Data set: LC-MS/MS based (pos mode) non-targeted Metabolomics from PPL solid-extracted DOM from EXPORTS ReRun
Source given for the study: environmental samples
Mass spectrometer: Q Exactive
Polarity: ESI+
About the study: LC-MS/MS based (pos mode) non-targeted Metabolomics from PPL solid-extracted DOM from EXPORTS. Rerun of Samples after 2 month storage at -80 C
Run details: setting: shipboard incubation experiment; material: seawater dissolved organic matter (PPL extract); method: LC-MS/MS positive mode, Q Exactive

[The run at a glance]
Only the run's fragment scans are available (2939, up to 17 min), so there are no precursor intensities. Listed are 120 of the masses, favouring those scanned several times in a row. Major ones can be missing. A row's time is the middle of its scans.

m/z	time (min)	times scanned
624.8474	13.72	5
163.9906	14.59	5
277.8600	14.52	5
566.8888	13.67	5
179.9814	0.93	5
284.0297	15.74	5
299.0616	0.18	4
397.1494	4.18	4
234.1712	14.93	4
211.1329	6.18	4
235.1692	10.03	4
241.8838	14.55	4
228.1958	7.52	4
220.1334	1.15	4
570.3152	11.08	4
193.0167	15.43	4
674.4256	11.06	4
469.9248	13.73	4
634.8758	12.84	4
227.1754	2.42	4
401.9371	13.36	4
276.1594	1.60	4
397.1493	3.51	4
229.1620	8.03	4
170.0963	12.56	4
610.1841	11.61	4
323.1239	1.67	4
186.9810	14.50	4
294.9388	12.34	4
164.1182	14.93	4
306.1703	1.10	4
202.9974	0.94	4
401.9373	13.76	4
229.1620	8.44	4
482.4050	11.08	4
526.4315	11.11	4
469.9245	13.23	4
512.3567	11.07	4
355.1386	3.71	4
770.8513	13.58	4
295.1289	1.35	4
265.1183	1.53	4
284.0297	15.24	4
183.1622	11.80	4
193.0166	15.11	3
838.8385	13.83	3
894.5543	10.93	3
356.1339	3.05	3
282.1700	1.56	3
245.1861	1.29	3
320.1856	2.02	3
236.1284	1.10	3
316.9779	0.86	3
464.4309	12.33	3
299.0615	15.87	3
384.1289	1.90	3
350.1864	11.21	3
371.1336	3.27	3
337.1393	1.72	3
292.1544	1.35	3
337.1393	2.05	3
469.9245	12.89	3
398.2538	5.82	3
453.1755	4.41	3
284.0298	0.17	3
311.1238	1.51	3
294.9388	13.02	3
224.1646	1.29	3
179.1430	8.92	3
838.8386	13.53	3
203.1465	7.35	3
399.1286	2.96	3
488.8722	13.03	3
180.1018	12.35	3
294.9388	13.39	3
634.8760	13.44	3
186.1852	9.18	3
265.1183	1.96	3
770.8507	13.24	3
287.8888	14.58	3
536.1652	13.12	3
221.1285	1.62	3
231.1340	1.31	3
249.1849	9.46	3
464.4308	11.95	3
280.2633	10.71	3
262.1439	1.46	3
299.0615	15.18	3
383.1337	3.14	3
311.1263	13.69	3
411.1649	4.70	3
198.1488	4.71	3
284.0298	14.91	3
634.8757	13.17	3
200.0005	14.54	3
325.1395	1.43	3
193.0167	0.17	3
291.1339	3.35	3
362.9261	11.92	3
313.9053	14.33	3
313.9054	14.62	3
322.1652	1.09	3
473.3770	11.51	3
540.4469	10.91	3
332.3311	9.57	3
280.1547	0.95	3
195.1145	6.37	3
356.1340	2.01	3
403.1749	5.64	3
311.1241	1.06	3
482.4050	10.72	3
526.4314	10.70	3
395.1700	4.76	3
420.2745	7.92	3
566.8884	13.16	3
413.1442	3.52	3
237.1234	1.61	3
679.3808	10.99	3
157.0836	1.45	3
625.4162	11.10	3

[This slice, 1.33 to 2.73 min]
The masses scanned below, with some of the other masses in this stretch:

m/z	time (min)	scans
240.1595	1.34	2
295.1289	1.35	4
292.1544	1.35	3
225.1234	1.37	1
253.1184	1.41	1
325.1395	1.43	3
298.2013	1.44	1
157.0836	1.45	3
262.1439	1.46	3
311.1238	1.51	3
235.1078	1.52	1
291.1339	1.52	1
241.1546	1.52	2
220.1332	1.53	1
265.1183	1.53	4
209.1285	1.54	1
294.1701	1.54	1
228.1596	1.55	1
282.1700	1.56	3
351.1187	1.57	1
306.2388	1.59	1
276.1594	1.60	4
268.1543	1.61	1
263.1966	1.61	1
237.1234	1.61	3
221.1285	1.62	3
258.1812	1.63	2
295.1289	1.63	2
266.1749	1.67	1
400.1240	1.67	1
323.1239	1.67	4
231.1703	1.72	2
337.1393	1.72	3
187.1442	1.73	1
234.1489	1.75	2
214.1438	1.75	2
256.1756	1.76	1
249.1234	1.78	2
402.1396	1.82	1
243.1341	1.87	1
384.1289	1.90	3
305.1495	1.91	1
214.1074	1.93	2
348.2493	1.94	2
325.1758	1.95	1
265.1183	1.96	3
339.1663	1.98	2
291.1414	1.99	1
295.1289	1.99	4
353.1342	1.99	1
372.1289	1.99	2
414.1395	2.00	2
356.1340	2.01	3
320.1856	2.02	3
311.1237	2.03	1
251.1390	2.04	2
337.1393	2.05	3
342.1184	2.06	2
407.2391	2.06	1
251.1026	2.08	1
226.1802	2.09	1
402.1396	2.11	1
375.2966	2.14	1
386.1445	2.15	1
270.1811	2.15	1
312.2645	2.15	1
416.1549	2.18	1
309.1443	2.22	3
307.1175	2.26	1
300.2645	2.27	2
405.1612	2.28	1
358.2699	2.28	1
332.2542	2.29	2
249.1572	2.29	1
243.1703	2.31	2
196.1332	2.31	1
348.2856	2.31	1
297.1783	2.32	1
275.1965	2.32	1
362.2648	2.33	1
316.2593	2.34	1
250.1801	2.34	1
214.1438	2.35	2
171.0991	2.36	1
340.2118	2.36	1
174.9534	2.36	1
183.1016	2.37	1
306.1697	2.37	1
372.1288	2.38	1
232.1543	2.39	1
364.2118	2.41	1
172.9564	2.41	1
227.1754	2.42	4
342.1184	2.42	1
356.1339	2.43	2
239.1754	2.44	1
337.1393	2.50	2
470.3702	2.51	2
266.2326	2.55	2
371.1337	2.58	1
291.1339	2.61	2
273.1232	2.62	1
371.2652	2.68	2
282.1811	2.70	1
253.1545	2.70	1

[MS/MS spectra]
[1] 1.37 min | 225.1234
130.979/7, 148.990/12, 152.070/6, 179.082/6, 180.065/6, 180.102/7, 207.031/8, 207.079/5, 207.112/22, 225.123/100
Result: The ion is C11H17N2O3+. Confidence 0.90.
Peak assignments:
  m/z 225.123 C11H17N2O3+ precursor
  m/z 207.112 C11H15N2O2+
  m/z 180.102 C10H14NO2+
  m/z 180.065 C9H10NO3+
  m/z 179.082 C9H11N2O2+
  m/z 152.070 C8H10NO2+

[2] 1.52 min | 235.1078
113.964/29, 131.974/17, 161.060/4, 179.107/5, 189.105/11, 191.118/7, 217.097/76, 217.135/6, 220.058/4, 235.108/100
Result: The ion is C12H15N2O3+. Confidence 0.95.
Peak assignments:
  m/z 235.108 C12H15N2O3+ precursor
  m/z 217.097 C12H13N2O2+
  m/z 191.118 C11H15N2O+
  m/z 179.107 C11H15O2+
  m/z 161.060 C10H9O2+

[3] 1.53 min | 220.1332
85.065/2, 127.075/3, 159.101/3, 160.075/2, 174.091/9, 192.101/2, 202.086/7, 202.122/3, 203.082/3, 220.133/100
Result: Tentative composition C13H18NO2+. Confidence 0.72.
Peak assignments:
  m/z 220.133 C13H18NO2+ precursor
  m/z 202.122 C13H16NO+
  m/z 174.091 C11H12NO+
  m/z 160.075 C10H10NO+
  m/z 127.075 C7H11O2+
  m/z 85.065 C5H9O+

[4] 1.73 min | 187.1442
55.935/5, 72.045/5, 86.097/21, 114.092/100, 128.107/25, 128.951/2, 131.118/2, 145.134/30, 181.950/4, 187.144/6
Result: C9H19N2O2+; most likely C9H18N2O2 as [M+H]+. No structure assigned. Confidence 0.92. Likely class: Carboxylic acids and derivatives.
Chance of each structure for C9H18N2O2 [M+H]+:
  20% N-(4-acetamidobutyl)propanamide, CCC(=O)NCCCCNC(C)=O (in silico)
  80% none of these
Peak assignments:
  m/z 187.144 C9H19N2O2+ precursor
  m/z 145.134 C7H17N2O+
  m/z 128.107 C7H14NO+
  m/z 114.092 C6H12NO+
  m/z 86.097 C5H12N+
  m/z 72.045 C3H6NO+

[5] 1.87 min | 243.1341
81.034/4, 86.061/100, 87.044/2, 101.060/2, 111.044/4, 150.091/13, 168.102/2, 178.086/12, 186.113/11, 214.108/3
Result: The ion is C11H19N2O4+. Confidence 0.99. Likely class: Carboxylic acids and derivatives.
Peak assignments:
  m/z 186.113 C9H16NO3+
  m/z 178.086 C10H12NO2+
  m/z 150.091 C9H12NO+
  m/z 86.061 C4H8NO+

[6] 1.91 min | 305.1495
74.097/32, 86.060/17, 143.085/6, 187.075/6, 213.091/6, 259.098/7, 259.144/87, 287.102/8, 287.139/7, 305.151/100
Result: The ion is C16H21N2O4+. Confidence 0.95.
Peak assignments:
  m/z 305.151 C16H21N2O4+ precursor
  m/z 287.139 C16H19N2O3+
  m/z 259.144 C15H19N2O2+
  m/z 213.091 C14H13O2+
  m/z 143.085 C11H11+
  m/z 86.060 C4H8NO+
  m/z 74.097 C4H12N+

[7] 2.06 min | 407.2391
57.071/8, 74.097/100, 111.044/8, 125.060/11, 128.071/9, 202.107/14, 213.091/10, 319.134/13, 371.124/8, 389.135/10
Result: Fragments with one fitting formula: 128.071 C6H10NO2+, 125.060 C7H9O2+, 111.044 C6H7O2+.

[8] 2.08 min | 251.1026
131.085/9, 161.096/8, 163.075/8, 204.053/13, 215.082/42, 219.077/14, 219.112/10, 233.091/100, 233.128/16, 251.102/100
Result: The ion is C12H15N2O4+.

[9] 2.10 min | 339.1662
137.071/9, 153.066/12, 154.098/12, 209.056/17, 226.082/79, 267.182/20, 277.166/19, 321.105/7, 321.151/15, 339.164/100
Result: Tentative formulas, best first: C15H23N4O5+ 0.74. If right, neutral C15H22N4O5, [M+H]+. Under C15H23N4O5+: assigned product ions: 277.166 C14H21N4O2+, 267.182 C13H23N4O2+, 226.082 C9H12N3O4+, 209.056 C9H9N2O4+, 154.098 C7H12N3O+, 153.066 C7H9N2O2+, 137.071 C7H9N2O+.

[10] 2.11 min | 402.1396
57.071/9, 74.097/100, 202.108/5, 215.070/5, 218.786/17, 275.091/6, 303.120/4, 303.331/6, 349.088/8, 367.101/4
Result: Tentative composition C17H24NO10+. This ion alone may not settle the call. Confidence 0.74.
Peak assignments:
  m/z 275.091 C15H15O5+
  m/z 215.070 C13H11O3+
  m/z 202.108 C9H16NO4+
  m/z 74.097 C4H12N+
  m/z 57.071 C4H9+

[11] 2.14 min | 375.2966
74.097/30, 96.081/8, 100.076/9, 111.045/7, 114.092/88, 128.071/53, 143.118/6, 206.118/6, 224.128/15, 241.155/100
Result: Tentative composition C18H39N4O4+. This ion alone may not settle the call. Confidence 0.88.
Peak assignments:
  m/z 206.118 C12H16NO2+
  m/z 143.118 C7H15N2O+
  m/z 128.071 C6H10NO2+
  m/z 114.092 C6H12NO+
  m/z 111.045 C6H7O2+
  m/z 100.076 C5H10NO+
  m/z 96.081 C6H10N+
  m/z 74.097 C4H12N+

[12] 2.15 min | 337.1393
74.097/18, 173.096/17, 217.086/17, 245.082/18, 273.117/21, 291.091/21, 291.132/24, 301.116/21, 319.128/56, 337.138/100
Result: Mass differences fit H2O to 319.128. Fragments with one fitting formula: 173.096 C12H13O+, 74.097 C4H12N+.

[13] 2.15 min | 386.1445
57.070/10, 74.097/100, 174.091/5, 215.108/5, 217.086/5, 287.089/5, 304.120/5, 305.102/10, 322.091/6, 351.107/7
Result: Tentative composition C17H24NO9+. This ion alone may not settle the call. Confidence 0.76.
Peak assignments:
  m/z 305.102 C16H17O6+
  m/z 217.086 C13H13O3+
  m/z 174.091 C11H12NO+
  m/z 74.097 C4H12N+
  m/z 57.070 C4H9+

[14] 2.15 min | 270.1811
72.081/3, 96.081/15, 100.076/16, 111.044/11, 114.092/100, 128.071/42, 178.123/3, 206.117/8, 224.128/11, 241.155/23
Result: The ion is C13H24N3O3+. This ion alone may not settle the call. Confidence 0.97.
Peak assignments:
  m/z 241.155 C12H21N2O3+
  m/z 224.128 C12H18NO3+
  m/z 206.117 C12H16NO2+
  m/z 128.071 C6H10NO2+
  m/z 114.092 C6H12NO+
  m/z 111.044 C6H7O2+
  m/z 100.076 C5H10NO+
  m/z 96.081 C6H10N+

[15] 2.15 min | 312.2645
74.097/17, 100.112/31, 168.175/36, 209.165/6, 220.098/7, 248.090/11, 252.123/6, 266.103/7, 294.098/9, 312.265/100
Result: Tentative composition C17H34N3O2+. Confidence 0.82.
Peak assignments:
  m/z 312.265 C17H34N3O2+ precursor
  m/z 209.165 C12H21N2O+
  m/z 168.175 C11H22N+
  m/z 100.112 C6H14N+
  m/z 74.097 C4H12N+

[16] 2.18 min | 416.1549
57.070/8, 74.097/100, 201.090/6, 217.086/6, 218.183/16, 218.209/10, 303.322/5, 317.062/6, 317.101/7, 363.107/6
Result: Fragments with one fitting formula: 74.097 C4H12N+, 57.070 C4H9+.

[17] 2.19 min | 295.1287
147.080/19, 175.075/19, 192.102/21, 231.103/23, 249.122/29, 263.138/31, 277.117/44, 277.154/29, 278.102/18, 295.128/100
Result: Tentative composition C14H19N2O5+. Confidence 0.61.
Peak assignments:
  m/z 295.128 C14H19N2O5+ precursor
  m/z 278.102 C14H16NO5+
  m/z 192.102 C11H14NO2+
  m/z 175.075 C11H11O2+
  m/z 147.080 C10H11O+

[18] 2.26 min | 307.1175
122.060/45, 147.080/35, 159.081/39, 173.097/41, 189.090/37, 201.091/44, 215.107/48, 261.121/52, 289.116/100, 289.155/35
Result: Fragments with one fitting formula: 122.060 C7H8NO+.

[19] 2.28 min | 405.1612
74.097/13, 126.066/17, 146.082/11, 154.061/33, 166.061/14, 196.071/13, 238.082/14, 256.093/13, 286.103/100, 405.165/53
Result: Fragments with one fitting formula: 154.061 C6H8N3O2+, 146.082 C6H12NO3+, 126.066 C5H8N3O+.

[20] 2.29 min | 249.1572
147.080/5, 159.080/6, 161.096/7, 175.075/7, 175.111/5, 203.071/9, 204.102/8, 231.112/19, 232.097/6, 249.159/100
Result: Tentative composition C12H22N2NaO2+. This ion alone may not settle the call.

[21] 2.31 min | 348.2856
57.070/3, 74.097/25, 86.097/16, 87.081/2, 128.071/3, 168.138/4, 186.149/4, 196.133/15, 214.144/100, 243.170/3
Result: Fragments with one fitting formula: 86.097 C5H12N+, 74.097 C4H12N+. Tentative formulas, best first: C17H38N3O4+ 0.08.

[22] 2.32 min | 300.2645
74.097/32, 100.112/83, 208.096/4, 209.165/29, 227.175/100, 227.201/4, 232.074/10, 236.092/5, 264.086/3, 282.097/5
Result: Tentative formulas, best first: C16H34N3O2+ 0.53. If right, neutral C16H33N3O2, [M+H]+. Under C16H34N3O2+: fragment formulas: 227.175 C12H23N2O2+, 100.112 C6H14N+, 74.097 C4H12N+.

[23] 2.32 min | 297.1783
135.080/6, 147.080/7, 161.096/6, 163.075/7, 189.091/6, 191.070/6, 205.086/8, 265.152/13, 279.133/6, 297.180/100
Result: C13H26N2NaO4+; most likely C13H26N2O4 as [M+Na]+. No structure assigned. This ion alone may not settle the call. Confidence 0.73.
Peak assignments:
  m/z 297.180 C13H26N2NaO4+ precursor
  m/z 265.152 C12H22N2NaO3+
  m/z 163.075 C10H11O2+
  m/z 161.096 C11H13O+
  m/z 147.080 C10H11O+
  m/z 135.080 C9H11O+

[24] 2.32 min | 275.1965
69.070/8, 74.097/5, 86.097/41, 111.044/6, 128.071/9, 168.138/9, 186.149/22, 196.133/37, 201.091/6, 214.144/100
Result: Comes out with scan 23, and the two masses fit one molecule, C13H26N2O4, as [M+Na]+ there and [M+H]+ here. The ion is then C13H27N2O4+.
Peak assignments:
  m/z 214.144 C11H20NO3+
  m/z 196.133 C11H18NO2+
  m/z 186.149 C10H20NO2+
  m/z 168.138 C10H18NO+
  m/z 128.071 C6H10NO2+
  m/z 111.044 C6H7O2+
  m/z 86.097 C5H12N+
  m/z 74.097 C4H12N+
  m/z 69.070 C5H9+

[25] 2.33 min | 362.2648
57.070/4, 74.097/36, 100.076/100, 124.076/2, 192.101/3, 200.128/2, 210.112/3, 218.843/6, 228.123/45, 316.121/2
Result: Tentative composition C17H36N3O5+. This ion alone may not settle the call. Confidence 0.74.
Peak assignments:
  m/z 100.076 C5H10NO+
  m/z 74.097 C4H12N+
  m/z 57.070 C4H9+

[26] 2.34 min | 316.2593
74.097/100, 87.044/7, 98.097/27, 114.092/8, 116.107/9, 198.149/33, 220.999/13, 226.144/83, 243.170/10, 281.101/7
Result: Tentative composition C16H34N3O3+. This ion alone may not settle the call. Confidence 0.60.
Peak assignments:
  m/z 243.170 C12H23N2O3+
  m/z 198.149 C11H20NO2+
  m/z 116.107 C6H14NO+
  m/z 114.092 C6H12NO+
  m/z 98.097 C6H12N+
  m/z 87.044 C4H7O2+
  m/z 74.097 C4H12N+

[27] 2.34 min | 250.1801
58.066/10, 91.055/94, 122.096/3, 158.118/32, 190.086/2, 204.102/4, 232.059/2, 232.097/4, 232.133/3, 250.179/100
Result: C15H24NO2+; most likely C15H24NO2 as [M]+. No structure assigned. Confidence 0.88.
Chance of each structure:
  21% C[N+](C)(CCCCCC(=O)O)Cc1ccccc1 as [M]+ (in silico)
  3% 8-(benzylamino)octanoic acid, O=C(O)CCCCCCCNCc1ccccc1 as [M+H]+
  76% none of these
Peak assignments:
  m/z 250.179 C15H24NO2+ precursor
  m/z 158.118 C8H16NO2+
  m/z 91.055 C7H7+
  m/z 58.066 C3H8N+

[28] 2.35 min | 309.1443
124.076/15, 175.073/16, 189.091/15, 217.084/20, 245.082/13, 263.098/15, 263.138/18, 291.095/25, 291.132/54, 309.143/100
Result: Fragments with one fitting formula: 124.076 C7H10NO+.

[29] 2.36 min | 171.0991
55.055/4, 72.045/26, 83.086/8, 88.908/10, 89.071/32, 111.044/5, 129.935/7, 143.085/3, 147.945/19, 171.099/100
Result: Fragments with one fitting formula: 111.044 C6H7O2+.

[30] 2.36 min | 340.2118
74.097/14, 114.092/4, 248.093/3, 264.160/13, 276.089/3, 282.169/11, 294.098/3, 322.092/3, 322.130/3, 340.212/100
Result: Tentative composition C18H30NO5+. Confidence 0.76.
Peak assignments:
  m/z 340.212 C18H30NO5+ precursor
  m/z 264.160 C15H22NO3+
  m/z 114.092 C6H12NO+
  m/z 74.097 C4H12N+

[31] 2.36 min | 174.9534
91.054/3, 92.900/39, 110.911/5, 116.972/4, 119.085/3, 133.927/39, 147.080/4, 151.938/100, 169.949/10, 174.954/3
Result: Reads as inorganic or metal-containing ion. Confidence 0.80.

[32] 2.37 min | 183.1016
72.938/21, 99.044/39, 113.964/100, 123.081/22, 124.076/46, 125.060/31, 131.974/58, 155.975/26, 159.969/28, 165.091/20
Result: The ion is C10H15O3+. This scan alone may not settle the call. Some main peaks are unassigned, so the spectrum may be mixed.

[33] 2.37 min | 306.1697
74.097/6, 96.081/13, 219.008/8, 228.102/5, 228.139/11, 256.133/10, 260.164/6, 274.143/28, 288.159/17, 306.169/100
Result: C17H24NO4+; most likely C17H23NO4 as [M+H]+. No structure assigned.

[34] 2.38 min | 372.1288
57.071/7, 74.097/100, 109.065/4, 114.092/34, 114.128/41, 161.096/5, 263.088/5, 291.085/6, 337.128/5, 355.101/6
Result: Tentative composition C16H22NO9+. Confidence 0.59.
Peak assignments:
  m/z 161.096 C11H13O+
  m/z 114.128 C7H16N+
  m/z 114.092 C6H12NO+
  m/z 109.065 C7H9O+
  m/z 74.097 C4H12N+
  m/z 57.071 C4H9+

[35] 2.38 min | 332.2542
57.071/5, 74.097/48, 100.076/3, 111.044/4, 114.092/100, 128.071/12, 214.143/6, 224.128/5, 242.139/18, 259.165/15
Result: Tentative composition C16H34N3O4+. Confidence 0.61.
Peak assignments:
  m/z 259.165 C12H23N2O4+
  m/z 214.143 C11H20NO3+
  m/z 128.071 C6H10NO2+
  m/z 114.092 C6H12NO+
  m/z 111.044 C6H7O2+
  m/z 74.097 C4H12N+
  m/z 57.071 C4H9+

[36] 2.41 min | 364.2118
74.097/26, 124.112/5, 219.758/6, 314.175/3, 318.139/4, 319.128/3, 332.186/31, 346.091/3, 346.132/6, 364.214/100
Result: Tentative composition C20H30NO5+. Confidence 0.75.
Peak assignments:
  m/z 364.214 C20H30NO5+ precursor
  m/z 332.186 C19H26NO4+
  m/z 314.175 C19H24NO3+
  m/z 124.112 C8H14N+
  m/z 74.097 C4H12N+

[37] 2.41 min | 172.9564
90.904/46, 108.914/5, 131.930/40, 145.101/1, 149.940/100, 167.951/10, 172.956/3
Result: Reads as inorganic or metal-containing ion. Confidence 0.80.

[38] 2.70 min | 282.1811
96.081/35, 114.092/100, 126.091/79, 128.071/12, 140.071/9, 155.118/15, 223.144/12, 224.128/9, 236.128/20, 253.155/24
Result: Tentative composition C14H24N3O3+. Confidence 0.80.
Peak assignments:
  m/z 253.155 C13H21N2O3+
  m/z 236.128 C13H18NO3+
  m/z 224.128 C12H18NO3+
  m/z 223.144 C12H19N2O2+
  m/z 155.118 C8H15N2O+
  m/z 140.071 C7H10NO2+
  m/z 128.071 C6H10NO2+
  m/z 126.091 C7H12NO+
  m/z 114.092 C6H12NO+
  m/z 96.081 C6H10N+

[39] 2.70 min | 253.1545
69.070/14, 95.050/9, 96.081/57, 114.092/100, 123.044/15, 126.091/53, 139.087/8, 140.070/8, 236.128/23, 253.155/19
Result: The ion is C13H21N2O3+. Confidence 0.99.
Peak assignments:
  m/z 253.155 C13H21N2O3+ precursor
  m/z 236.128 C13H18NO3+
  m/z 140.070 C7H10NO2+
  m/z 139.087 C7H11N2O+
  m/z 126.091 C7H12NO+
  m/z 123.044 C7H7O2+
  m/z 114.092 C6H12NO+
  m/z 96.081 C6H10N+
  m/z 95.050 C6H7O+
  m/z 69.070 C5H9+

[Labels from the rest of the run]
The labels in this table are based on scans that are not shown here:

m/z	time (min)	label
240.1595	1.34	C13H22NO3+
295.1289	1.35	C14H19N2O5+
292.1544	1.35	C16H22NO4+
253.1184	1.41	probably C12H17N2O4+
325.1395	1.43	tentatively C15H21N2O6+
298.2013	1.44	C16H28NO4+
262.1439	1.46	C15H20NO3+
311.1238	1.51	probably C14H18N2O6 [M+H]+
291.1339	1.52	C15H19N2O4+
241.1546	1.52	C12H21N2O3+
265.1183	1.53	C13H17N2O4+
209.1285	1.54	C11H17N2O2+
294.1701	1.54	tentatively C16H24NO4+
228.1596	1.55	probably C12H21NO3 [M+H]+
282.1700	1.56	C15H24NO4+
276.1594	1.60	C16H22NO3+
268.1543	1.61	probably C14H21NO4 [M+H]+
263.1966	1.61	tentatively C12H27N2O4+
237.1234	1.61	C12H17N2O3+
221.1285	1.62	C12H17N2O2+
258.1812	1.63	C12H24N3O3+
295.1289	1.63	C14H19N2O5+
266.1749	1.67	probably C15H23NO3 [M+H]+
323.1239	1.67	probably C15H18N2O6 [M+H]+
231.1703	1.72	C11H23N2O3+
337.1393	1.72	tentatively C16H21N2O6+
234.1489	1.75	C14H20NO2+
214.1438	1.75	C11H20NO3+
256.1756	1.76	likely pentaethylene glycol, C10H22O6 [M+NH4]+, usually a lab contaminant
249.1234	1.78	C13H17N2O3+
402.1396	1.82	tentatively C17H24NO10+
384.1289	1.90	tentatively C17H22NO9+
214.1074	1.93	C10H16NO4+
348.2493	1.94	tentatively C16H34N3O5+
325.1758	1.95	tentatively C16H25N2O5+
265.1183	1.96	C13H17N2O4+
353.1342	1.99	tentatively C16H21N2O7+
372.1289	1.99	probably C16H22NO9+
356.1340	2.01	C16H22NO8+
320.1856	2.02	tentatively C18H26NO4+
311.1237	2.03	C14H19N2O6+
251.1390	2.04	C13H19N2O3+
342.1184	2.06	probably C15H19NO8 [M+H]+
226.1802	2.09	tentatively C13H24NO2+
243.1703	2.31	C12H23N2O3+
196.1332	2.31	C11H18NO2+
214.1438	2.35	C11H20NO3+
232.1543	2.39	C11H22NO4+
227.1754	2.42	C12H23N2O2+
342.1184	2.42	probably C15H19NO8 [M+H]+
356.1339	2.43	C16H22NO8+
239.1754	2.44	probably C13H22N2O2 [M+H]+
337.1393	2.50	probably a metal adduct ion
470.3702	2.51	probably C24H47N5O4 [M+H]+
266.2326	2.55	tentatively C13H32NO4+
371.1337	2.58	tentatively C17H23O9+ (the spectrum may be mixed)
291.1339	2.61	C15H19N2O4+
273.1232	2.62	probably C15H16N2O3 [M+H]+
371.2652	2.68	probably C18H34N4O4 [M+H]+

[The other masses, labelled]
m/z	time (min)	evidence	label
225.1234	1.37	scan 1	C11H17N2O3+
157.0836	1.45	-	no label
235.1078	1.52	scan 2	C12H15N2O3+
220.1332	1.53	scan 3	tentatively C13H18NO2+
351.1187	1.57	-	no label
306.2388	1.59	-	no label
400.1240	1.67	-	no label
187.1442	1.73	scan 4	probably C9H18N2O2 [M+H]+
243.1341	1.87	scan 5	C11H19N2O4+
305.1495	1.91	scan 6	C16H21N2O4+
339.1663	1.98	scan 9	no label
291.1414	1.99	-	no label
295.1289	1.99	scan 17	tentatively C14H19N2O5+
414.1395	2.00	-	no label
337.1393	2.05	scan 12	no label
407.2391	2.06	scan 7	no label
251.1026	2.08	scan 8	probably C12H15N2O4+
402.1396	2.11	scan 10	tentatively C17H24NO10+
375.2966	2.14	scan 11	tentatively C18H39N4O4+
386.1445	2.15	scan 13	tentatively C17H24NO9+
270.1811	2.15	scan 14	probably C13H24N3O3+
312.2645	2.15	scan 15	tentatively C17H34N3O2+
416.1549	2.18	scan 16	no label
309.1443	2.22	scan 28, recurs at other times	no label (perhaps background, or a peak's tail)
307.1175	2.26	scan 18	no label
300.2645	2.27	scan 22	no label
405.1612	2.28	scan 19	no label
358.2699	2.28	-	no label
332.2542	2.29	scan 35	tentatively C16H34N3O4+
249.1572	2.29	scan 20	tentatively C12H22N2NaO2+
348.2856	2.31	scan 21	no label
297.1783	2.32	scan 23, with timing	probably [M+Na]+ of the molecule that gives 275.1965 (C13H26N2O4)
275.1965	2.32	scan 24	probably C13H26N2O4 [M+H]+
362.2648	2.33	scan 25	tentatively C17H36N3O5+
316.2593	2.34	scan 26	tentatively C16H34N3O3+
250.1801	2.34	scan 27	probably C15H24NO2 [M]+
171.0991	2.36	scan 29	no label
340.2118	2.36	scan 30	tentatively C18H30NO5+
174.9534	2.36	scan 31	probably an inorganic or metal-containing ion
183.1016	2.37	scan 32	probably C10H15O3+ (the spectrum may be mixed)
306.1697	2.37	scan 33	probably C17H23NO4 [M+H]+
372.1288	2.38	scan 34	tentatively C16H22NO9+
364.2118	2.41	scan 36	tentatively C20H30NO5+
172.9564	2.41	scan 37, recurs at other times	probably an inorganic or metal-containing ion (perhaps background, or a peak's tail)
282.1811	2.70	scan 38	tentatively C14H24N3O3+
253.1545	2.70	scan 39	C13H21N2O3+

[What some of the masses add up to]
- At 2.32 min, 2 masses probably come from one molecule, C13H26N2O4: 275.1965 [M+H]+ and 297.1783 [M+Na]+.